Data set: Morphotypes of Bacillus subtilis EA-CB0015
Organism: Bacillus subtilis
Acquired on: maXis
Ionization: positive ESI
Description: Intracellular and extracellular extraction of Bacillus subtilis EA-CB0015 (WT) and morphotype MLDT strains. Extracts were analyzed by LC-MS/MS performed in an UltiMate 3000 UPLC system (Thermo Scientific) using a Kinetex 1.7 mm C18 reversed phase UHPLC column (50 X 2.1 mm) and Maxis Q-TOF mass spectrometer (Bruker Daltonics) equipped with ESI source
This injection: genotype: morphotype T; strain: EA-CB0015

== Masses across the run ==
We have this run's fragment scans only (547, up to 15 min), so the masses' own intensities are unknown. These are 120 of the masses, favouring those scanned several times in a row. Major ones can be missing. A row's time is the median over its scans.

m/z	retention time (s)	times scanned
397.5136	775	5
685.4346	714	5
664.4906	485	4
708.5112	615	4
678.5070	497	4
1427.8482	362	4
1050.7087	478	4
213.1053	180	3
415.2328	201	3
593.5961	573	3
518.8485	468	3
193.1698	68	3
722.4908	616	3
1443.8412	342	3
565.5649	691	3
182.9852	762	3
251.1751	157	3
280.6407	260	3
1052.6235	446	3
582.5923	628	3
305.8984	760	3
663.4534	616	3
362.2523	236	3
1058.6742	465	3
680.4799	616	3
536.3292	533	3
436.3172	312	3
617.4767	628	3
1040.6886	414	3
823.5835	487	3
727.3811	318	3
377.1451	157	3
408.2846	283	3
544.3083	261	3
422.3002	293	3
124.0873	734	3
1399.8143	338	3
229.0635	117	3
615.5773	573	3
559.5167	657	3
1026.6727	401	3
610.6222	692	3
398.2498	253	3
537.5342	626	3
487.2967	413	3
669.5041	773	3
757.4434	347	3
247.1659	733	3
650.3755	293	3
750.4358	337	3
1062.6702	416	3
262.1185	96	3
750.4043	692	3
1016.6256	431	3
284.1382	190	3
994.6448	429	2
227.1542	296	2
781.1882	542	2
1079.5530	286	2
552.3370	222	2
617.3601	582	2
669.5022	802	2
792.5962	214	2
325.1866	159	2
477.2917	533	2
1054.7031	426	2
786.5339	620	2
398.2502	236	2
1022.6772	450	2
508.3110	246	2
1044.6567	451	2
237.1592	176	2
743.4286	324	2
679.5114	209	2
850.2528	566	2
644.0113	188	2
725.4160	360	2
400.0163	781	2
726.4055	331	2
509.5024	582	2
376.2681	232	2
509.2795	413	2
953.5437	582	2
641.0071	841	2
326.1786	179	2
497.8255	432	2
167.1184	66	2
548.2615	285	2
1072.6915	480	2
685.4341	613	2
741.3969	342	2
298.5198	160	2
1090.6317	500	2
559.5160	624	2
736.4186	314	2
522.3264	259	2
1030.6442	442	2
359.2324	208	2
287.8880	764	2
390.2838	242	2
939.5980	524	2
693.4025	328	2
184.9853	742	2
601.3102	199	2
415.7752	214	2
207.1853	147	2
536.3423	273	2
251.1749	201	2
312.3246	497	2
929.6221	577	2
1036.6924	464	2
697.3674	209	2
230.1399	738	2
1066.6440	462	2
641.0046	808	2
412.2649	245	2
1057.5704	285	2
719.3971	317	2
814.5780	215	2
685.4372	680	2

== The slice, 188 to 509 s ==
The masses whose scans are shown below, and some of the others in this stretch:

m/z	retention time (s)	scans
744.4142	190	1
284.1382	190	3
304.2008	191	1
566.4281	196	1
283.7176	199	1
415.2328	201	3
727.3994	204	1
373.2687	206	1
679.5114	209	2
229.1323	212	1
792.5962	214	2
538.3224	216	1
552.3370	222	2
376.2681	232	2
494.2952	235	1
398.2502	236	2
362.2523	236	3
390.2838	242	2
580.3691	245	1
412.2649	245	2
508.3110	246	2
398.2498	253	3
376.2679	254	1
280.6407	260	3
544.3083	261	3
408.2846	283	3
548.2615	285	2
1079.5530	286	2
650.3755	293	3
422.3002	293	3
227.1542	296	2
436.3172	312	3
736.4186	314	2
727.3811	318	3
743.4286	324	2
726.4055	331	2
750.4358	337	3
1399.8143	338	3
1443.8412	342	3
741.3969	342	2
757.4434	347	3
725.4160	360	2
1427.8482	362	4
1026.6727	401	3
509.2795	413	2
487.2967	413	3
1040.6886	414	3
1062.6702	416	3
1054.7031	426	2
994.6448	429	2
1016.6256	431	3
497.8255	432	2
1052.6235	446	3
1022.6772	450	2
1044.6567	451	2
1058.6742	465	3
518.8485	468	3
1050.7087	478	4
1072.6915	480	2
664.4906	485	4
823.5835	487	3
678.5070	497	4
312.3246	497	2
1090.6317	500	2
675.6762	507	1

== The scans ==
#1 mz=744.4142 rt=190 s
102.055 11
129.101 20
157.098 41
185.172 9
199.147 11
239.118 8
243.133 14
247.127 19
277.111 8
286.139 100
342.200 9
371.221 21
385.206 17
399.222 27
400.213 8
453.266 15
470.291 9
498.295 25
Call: C33H58N7O12+; most likely C33H57N7O12 as [M+H]+. No structure assigned. A better scan would help confirm this.
Peak formulas, by exact mass:
453.266: C17H37N6O8+
239.118: C15H15N2O+
199.147: C15H19+
157.098: C7H13N2O2+
102.055: C4H8NO2+

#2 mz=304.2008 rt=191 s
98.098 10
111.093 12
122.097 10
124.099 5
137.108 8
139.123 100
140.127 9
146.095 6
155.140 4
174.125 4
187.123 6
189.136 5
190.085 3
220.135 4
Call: C17H26N3O2+; most likely C17H25N3O2 as [M+H]+. No structure assigned.
Peak formulas, by exact mass:
187.123: C12H15N2+
139.123: C8H15N2+
137.108: C8H13N2+
122.097: C8H12N+
111.093: C6H11N2+
98.098: C6H12N+

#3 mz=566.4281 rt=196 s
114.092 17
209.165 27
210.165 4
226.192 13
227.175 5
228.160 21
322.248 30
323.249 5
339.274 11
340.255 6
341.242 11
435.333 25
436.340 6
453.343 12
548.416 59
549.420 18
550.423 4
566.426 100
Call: C30H56N5O5+; most likely C30H55N5O5 as [M+H]+. No structure assigned.
Peak formulas, by exact mass:
566.426: C30H56N5O5+ precursor
548.416: C30H54N5O4+
453.343: C24H45N4O4+
436.340: C26H46NO4+
435.333: C24H43N4O3+
341.242: C18H33N2O4+
340.255: C13H34N5O5+
339.274: C18H35N4O2+
228.160: C12H22NO3+
227.175: C12H23N2O2+
226.192: C12H24N3O+
209.165: C12H21N2O+
114.092: C6H12NO+
Possible structures for C30H55N5O5 [M+H]+ (probability):
0.45 O=C1CCCCCNC(=O)CCCCCNC(=O)CCCCCNC(=O)CCCCCNC(=O)CCCCCN1
0.55 other

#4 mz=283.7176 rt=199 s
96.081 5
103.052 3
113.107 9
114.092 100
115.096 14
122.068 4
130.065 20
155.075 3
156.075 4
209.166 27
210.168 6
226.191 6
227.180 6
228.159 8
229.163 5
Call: Not annotated.

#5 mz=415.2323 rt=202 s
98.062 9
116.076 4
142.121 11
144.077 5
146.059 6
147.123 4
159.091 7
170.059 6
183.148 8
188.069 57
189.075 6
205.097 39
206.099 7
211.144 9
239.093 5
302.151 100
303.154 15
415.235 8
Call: [M+H]+ of C22H30N4O4; a weak lead is CCC(C)C(N)C(=O)N1CCCC1C(=O)NC(Cc1c[nH]c2ccccc12)C(=O)O or something close to it.
Peak formulas, by exact mass:
415.235: C22H31N4O4+ precursor
302.151: C16H20N3O3+
239.093: C13H11N4O+
211.144: C11H19N2O2+
205.097: C11H13N2O2+
144.077: C5H10N3O2+
Possible structures for C22H30N4O4 [M+H]+ (probability):
0.24 CCC(C)C(N)C(=O)N1CCCC1C(=O)NC(Cc1c[nH]c2ccccc12)C(=O)O
0.16 CC(C)CC(N)C(=O)N1CCCC1C(=O)NC(Cc1c[nH]c2ccccc12)C(=O)O
0.60 other

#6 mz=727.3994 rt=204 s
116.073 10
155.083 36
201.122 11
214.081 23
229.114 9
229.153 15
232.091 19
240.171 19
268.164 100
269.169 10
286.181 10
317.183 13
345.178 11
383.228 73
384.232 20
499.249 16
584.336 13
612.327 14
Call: No confident match or formula.

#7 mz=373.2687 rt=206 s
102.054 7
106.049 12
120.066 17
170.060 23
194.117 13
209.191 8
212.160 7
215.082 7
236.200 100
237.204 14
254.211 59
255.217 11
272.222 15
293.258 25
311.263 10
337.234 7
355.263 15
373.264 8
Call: Ion formula probably C19H37N2O5+. A better scan would help confirm this.
Peak formulas, by exact mass:
355.263: C19H35N2O4+
293.258: C18H33N2O+
272.222: C15H30NO3+
254.211: C15H28NO2+
236.200: C15H26NO+
209.191: C14H25O+
194.117: C11H16NO2+
170.060: C11H8NO+
120.066: C4H10NO3+
106.049: C3H8NO3+
102.054: C4H8NO2+
Possible structures for C19H36N2O5 [M+H]+ (probability):
0.24 Lipoxamycin, CC(C)CCCC(=O)CCCCCCC(=O)CCN(O)C(=O)C(N)CO
0.09 CCCCCCCCCCCCCC(=O)NCC(=O)NC(CO)C(=O)O
0.03 2-amino-N-(3,10-dioxohexadecyl)-N,3-dihydroxypropanamide, CCCCCCC(=O)CCCCCCC(=O)CCN(O)C(=O)C(N)CO
0.64 other

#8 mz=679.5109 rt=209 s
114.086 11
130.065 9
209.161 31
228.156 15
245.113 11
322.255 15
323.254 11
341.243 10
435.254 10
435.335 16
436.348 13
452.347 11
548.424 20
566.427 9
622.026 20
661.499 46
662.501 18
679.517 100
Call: Tentatively O=C1CCCCCNC(=O)CCCCCNC(=O)CCCCCNC(=O)CCCCCNC(=O)CCCCCNC(=O)CCCCCN1 (C36H66N6O6, [M+H]+). A better scan would help confirm this.
Peak formulas, by exact mass:
679.517: C36H67N6O6+ precursor
661.499: C36H65N6O5+
566.427: C30H56N5O5+
548.424: C35H54N3O2+
436.348: C20H46N5O5+
435.335: C24H43N4O3+
435.254: C23H35N2O6+
322.255: C23H32N+
209.161: C7H21N4O3+
130.065: C9H8N+
Possible structures for C36H66N6O6 [M+H]+ (probability):
0.55 O=C1CCCCCNC(=O)CCCCCNC(=O)CCCCCNC(=O)CCCCCNC(=O)CCCCCNC(=O)CCCCCN1
0.45 other

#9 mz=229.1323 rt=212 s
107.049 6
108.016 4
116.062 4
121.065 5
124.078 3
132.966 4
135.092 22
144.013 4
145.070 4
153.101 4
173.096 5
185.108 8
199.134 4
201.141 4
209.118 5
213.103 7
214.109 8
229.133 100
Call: Ion formula probably C14H17N2O+.
Peak formulas, by exact mass:
229.133: C14H17N2O+ precursor
213.103: C13H13N2O+
201.141: C13H17N2+
185.108: C12H13N2+
173.096: C12H13O+
135.092: C8H11N2+
121.065: C8H9O+
107.049: C7H7O+
Possible structures for C14H16N2O [M+H]+ (probability):
0.14 7-methoxy-1,2,3,4-tetrahydroacridin-9-amine, COc1ccc2nc3c(c(N)c2c1)CCCC3
0.86 other

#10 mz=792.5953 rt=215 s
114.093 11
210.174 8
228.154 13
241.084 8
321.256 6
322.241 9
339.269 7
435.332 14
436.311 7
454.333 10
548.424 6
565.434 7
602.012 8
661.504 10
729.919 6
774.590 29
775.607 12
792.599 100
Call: Mass differences fit H2O to 774.590. By mass alone: 114.093 C6H12NO+.

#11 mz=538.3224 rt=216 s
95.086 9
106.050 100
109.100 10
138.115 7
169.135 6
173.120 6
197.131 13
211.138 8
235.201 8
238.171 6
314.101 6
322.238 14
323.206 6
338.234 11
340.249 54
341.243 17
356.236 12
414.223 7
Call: By mass alone: 106.050 C3H8NO3+, 95.086 C7H11+.

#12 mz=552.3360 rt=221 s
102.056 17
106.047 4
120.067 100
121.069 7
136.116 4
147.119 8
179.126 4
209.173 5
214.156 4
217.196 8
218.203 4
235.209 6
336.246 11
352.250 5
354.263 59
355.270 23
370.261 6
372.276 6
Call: Ion formula probably C26H50NO11+.
Peak formulas, by exact mass:
372.276: C20H38NO5+
370.261: C20H36NO5+
354.263: C20H36NO4+
217.196: C16H25+
147.119: C11H15+
120.067: C4H10NO3+
102.056: C4H8NO2+

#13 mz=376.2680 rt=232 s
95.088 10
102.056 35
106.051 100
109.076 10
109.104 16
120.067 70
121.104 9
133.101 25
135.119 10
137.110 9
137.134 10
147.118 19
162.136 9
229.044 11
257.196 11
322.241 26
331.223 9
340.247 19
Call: Ion formula probably C19H38NO6+.
Peak formulas, by exact mass:
340.247: C19H34NO4+
322.241: C19H32NO3+
147.118: C11H15+
133.101: C10H13+
120.067: C4H10NO3+
106.051: C3H8NO3+
102.056: C4H8NO2+

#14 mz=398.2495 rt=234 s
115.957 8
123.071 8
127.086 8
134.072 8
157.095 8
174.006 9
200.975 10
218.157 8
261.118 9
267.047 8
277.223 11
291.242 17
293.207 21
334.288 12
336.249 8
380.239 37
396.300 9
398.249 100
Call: Ion formula probably C19H37NNaO6+. This ion alone may not settle the call.

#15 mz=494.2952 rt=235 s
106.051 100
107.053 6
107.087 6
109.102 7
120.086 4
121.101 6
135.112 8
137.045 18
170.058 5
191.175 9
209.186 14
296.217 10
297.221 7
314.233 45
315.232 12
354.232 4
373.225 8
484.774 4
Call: Ion formula probably C23H44NO10+.
Peak formulas, by exact mass:
373.225: C19H33O7+
315.232: C21H31O2+
314.233: C17H32NO4+
297.221: C21H29O+
137.045: C4H9O5+
121.101: C9H13+
109.102: C8H13+
106.051: C3H8NO3+

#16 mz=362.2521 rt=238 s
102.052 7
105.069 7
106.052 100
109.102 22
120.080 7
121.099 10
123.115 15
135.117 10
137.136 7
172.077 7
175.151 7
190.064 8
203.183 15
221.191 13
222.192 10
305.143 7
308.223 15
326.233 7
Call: Ion formula probably C18H36NO6+. A better scan would help confirm this.
Peak formulas, by exact mass:
326.233: C18H32NO4+
308.223: C18H30NO3+
221.191: C15H25O+
172.077: C11H10NO+
135.117: C10H15+
120.080: C8H10N+
109.102: C8H13+
106.052: C3H8NO3+
105.069: C8H9+
Possible structures for C18H35NO6 [M+H]+ (probability):
0.11 Broussonetine F, O=C(CCCCO)CCCCCCCC(O)C1NC(CO)C(O)C1O
0.03 Broussonetine E, O=C(CCCO)CCCCCCCCC(O)C1NC(CO)C(O)C1O
0.86 other

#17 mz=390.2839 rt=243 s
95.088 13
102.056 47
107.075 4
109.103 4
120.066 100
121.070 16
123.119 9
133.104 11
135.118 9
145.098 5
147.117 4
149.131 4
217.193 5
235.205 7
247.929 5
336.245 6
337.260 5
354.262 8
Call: C20H40NO6+; most likely C20H39NO6 as [M+H]+. No structure assigned. A better scan would help confirm this.
Peak formulas, by exact mass:
354.262: C20H36NO4+
337.260: C17H37O6+
147.117: C11H15+
135.118: C10H15+
120.066: C4H10NO3+
102.056: C4H8NO2+
Possible structures for C20H39NO6 [M+H]+ (probability):
0.27 sphingofungin B, CCCCCCC(O)CCCCCCC=CC(O)C(O)C(O)C(N)C(=O)O
0.03 CCCCCCC(C(=O)O)C(O)CC(CCCCC)OC(CC(N)=O)OC
0.70 other

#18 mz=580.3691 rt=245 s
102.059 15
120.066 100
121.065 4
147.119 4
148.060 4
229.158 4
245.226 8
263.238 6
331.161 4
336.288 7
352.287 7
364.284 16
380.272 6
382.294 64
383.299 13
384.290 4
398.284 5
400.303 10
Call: Ion formula probably C28H54NO11+.
Peak formulas, by exact mass:
400.303: C22H42NO5+
384.290: C25H38NO2+
382.294: C22H40NO4+
352.287: C21H38NO3+
336.288: C21H38NO2+
331.161: C12H27O10+
263.238: C18H31O+
245.226: C18H29+
229.158: C16H21O+
148.060: C5H10NO4+
147.119: C11H15+
121.065: C8H9O+
120.066: C4H10NO3+

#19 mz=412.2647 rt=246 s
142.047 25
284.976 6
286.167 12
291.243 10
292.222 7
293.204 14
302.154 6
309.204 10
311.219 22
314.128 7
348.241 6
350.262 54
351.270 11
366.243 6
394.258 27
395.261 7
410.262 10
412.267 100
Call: Appears at about the same time as scan 17, and the two masses fit one molecule, C20H39NO6, as [M+H]+ there and [M+Na]+ here. That would make the ion C20H39NNaO6+.

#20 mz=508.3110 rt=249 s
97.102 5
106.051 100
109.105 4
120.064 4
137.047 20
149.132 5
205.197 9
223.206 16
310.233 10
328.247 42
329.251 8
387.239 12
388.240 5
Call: Ion formula probably C24H46NO10+. A better scan would help confirm this.
Peak formulas, by exact mass:
387.239: C20H35O7+
328.247: C18H34NO4+
223.206: C15H27O+
205.197: C15H25+
149.132: C11H17+
106.051: C3H8NO3+
97.102: C7H13+
Possible structures for C24H45NO10 [M+H]+ (probability):
0.14 Broussonetine A, O=C(CCCO)CCCCCCCCCC1NC(CO)C(O)C1OC1OC(CO)C(O)C(O)C1O
0.13 Broussonetine B, O=C(CCCCO)CCCCCCCCC1NC(CO)C(O)C1OC1OC(CO)C(O)C(O)C1O
0.03 O=C(O)CC(CCCCCCCCCC1CCC(O)C(CO)N1)OC1OC(CO)C(O)C(O)C1O
0.70 other

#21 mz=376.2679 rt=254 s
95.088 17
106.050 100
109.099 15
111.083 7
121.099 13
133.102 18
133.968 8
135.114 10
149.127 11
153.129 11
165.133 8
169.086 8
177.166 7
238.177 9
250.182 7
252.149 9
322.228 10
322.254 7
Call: C19H38NO6+; most likely C19H37NO6 as [M+H]+. No structure assigned. A better scan would help confirm this.
Peak formulas, by exact mass:
177.166: C13H21+
169.086: C9H13O3+
153.129: C10H17O+
133.102: C10H13+
106.050: C3H8NO3+
Possible structures for C19H37NO6 [M+H]+ (probability):
0.07 O=C(CCCCCCCC(O)CCCCCCCO)NC(CO)C(=O)O (in silico)
0.06 O=C(CCCCCCCCC(O)CCCCCCO)NC(CO)C(=O)O (in silico)
0.87 other

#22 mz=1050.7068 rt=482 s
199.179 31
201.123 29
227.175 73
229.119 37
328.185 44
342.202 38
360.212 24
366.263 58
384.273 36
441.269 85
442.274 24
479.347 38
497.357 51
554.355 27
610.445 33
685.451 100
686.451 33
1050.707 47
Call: [M+H]+ of C54H95N7O13: Surfactin D, CC(C)CCCCCCCCCCC1CC(=O)NC(CCC(=O)O)C(=O)NC(CC(C)C)C(=O)NC(CC(C)C)C(=O)NC(C(C)C)C(=O)NC(CC(=O)O)C(=O)NC(CC(C)C)C(=O)NC(CC(C)C)C(=O)O1, or an isomer much like it.
Peak formulas, by exact mass:
1050.707: C54H96N7O13+ precursor
227.175: C12H23N2O2+
201.123: C9H17N2O3+
Possible structures for C54H95N7O13 [M+H]+ (probability):
0.05 Surfactin D, CC(C)CCCCCCCCCCC1CC(=O)NC(CCC(=O)O)C(=O)NC(CC(C)C)C(=O)NC(CC(C)C)C(=O)NC(C(C)C)C(=O)NC(CC(=O)O)C(=O)NC(CC(C)C)C(=O)NC(CC(C)C)C(=O)O1
0.04 CCCCCCCCCCCCCC1CC(=O)NC(CCC(=O)O)C(=O)NC(CC(C)C)C(=O)NC(CC(C)C)C(=O)NC(C(C)C)C(=O)NC(CC(=O)O)C(=O)NC(CC(C)C)C(=O)NC(CC(C)C)C(=O)O1 (in silico)
0.04 CCCC1NC(=O)C(CCC(=O)O)NC(=O)CC(CCCCCCCCCCCC(C)C)OC(=O)C(C(C)C)NC(=O)C(CC(C)C)NC(=O)C(CC(=O)O)NC(=O)C(CC(C)C)NC(=O)C(CC(C)C)NC1=O
0.87 other

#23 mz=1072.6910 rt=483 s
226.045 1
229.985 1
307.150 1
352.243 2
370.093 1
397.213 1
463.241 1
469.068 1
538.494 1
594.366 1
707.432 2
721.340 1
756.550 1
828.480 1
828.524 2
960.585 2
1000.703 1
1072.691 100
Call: Elutes with scan 22, and the two masses fit one molecule, C54H95N7O13, as [M+H]+ there and [M+Na]+ here. That would make the ion C54H95N7NaO13+.

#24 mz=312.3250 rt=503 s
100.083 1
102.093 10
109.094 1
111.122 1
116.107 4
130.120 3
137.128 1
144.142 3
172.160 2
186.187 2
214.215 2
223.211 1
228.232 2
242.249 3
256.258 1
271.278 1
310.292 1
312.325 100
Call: [M+H]+ of C20H41NO; a weak lead is N-octyldodecanamide, CCCCCCCCCCCC(=O)NCCCCCCCC or something close to it.
Peak formulas, by exact mass:
312.325: C20H42NO+ precursor
242.249: C15H32NO+
228.232: C14H30NO+
186.187: C11H24NO+
116.107: C6H14NO+
102.093: C5H12NO+

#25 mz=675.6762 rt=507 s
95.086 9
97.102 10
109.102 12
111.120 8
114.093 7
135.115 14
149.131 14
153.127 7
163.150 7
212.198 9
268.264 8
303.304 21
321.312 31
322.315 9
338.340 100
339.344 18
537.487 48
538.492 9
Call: Ion formula C44H87N2O2+; adduct and structure open. A better scan would help confirm this.
Peak formulas, by exact mass:
338.340: C22H44NO+
268.264: C17H34NO+
163.150: C12H19+
153.127: C10H17O+
114.093: C6H12NO+
109.102: C8H13+
97.102: C7H13+
95.086: C7H11+

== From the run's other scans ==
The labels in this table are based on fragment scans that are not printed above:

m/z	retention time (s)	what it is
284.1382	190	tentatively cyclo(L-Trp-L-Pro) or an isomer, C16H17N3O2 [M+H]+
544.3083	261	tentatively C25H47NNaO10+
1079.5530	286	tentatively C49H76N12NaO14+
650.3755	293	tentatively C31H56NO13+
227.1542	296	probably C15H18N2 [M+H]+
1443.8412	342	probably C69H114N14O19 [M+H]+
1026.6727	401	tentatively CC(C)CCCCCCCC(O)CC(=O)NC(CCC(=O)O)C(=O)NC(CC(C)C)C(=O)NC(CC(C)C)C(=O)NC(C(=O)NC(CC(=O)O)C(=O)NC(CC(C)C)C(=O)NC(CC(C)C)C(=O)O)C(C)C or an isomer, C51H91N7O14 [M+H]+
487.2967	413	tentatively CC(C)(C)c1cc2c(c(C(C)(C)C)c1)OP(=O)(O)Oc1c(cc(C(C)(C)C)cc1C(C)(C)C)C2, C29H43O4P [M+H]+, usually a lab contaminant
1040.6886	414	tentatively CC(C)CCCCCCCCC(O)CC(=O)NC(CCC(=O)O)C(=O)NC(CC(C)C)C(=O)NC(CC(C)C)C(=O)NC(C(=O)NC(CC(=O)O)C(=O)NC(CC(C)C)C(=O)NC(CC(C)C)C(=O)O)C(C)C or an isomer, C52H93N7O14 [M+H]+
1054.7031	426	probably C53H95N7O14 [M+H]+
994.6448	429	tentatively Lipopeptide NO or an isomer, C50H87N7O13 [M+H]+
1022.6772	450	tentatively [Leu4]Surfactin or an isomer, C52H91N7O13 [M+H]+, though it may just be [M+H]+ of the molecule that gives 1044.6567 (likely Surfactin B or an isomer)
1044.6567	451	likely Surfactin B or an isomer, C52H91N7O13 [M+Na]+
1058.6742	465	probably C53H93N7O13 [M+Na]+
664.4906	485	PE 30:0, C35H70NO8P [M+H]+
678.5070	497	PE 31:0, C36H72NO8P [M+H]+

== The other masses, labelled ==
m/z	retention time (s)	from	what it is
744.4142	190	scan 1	probably C33H57N7O12 [M+H]+
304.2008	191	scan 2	probably C17H25N3O2 [M+H]+
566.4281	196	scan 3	probably C30H55N5O5 [M+H]+
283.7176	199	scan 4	unlabelled
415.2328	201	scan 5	tentatively CCC(C)C(N)C(=O)N1CCCC1C(=O)NC(Cc1c[nH]c2ccccc12)C(=O)O or an isomer, C22H30N4O4 [M+H]+
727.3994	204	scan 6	unlabelled
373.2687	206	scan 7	tentatively C19H37N2O5+
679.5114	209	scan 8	tentatively O=C1CCCCCNC(=O)CCCCCNC(=O)CCCCCNC(=O)CCCCCNC(=O)CCCCCNC(=O)CCCCCN1, C36H66N6O6 [M+H]+, usually a lab contaminant
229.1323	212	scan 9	tentatively C14H17N2O+
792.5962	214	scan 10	unlabelled
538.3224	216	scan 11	unlabelled
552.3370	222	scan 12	tentatively C26H50NO11+
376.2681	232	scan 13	tentatively C19H38NO6+
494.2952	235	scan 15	tentatively C23H44NO10+
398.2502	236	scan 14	tentatively C19H37NNaO6+
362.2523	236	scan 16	tentatively C18H36NO6+
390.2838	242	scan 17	probably C20H39NO6 [M+H]+
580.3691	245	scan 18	tentatively C28H54NO11+
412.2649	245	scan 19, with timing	probably [M+Na]+ of the molecule that gives 390.2838 (C20H39NO6)
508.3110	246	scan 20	tentatively C24H46NO10+
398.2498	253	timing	probably [M+Na]+ of the molecule that gives 376.2679 (C19H37NO6)
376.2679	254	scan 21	probably C19H37NO6 [M+H]+
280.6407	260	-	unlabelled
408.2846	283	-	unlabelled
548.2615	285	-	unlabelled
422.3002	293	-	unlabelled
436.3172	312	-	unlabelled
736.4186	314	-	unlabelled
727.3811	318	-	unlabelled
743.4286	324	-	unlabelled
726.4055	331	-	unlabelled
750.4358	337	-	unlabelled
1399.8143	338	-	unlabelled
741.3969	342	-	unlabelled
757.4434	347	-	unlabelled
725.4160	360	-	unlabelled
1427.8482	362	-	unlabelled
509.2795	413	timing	probably [M+Na]+ of the molecule that gives 487.2967 (C29H43O4P), usually a lab contaminant
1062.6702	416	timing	probably [M+Na]+ of the molecule that gives 1040.6886 (C52H93N7O14)
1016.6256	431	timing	probably [M+Na]+ of the molecule that gives 994.6448 (tentatively Lipopeptide NO or an isomer)
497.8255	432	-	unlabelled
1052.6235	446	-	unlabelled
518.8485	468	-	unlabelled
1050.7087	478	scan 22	Surfactin D or an isomer, C54H95N7O13 [M+H]+
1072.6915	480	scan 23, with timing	probably [M+Na]+ of the molecule that gives 1050.7087 (Surfactin D or an isomer)
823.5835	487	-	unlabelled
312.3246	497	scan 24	tentatively N-octyldodecanamide or an isomer, C20H41NO [M+H]+
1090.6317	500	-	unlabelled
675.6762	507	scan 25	probably C44H87N2O2+

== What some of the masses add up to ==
- At 242 s, 2 masses probably come from one molecule, C20H39NO6: 390.2838 [M+H]+ and 412.2649 [M+Na]+.
- At 254 s, 2 masses probably come from one molecule, C19H37NO6: 376.2679 [M+H]+ and 398.2498 [M+Na]+.
- At 413 s, 2 masses probably come from one molecule, tentatively CC(C)(C)c1cc2c(c(C(C)(C)C)c1)OP(=O)(O)Oc1c(cc(C(C)(C)C)cc1C(C)(C)C)C2 (C29H43O4P), usually a lab contaminant: 487.2967 [M+H]+ and 509.2795 [M+Na]+.
- At 414 s, 2 masses probably come from one molecule, tentatively CC(C)CCCCCCCCC(O)CC(=O)NC(CCC(=O)O)C(=O)NC(CC(C)C)C(=O)NC(CC(C)C)C(=O)NC(C(=O)NC(CC(=O)O)C(=O)NC(CC(C)C)C(=O)NC(CC(C)C)C(=O)O)C(C)C or an isomer (C52H93N7O14): 1040.6886 [M+H]+ and 1062.6702 [M+Na]+.
- At 429 s, 2 masses probably come from one molecule, tentatively Lipopeptide NO or an isomer (C50H87N7O13): 994.6448 [M+H]+ and 1016.6256 [M+Na]+.
- At 478 s, 2 masses probably come from one molecule, Surfactin D or an isomer (C54H95N7O13): 1050.7087 [M+H]+ and 1072.6915 [M+Na]+.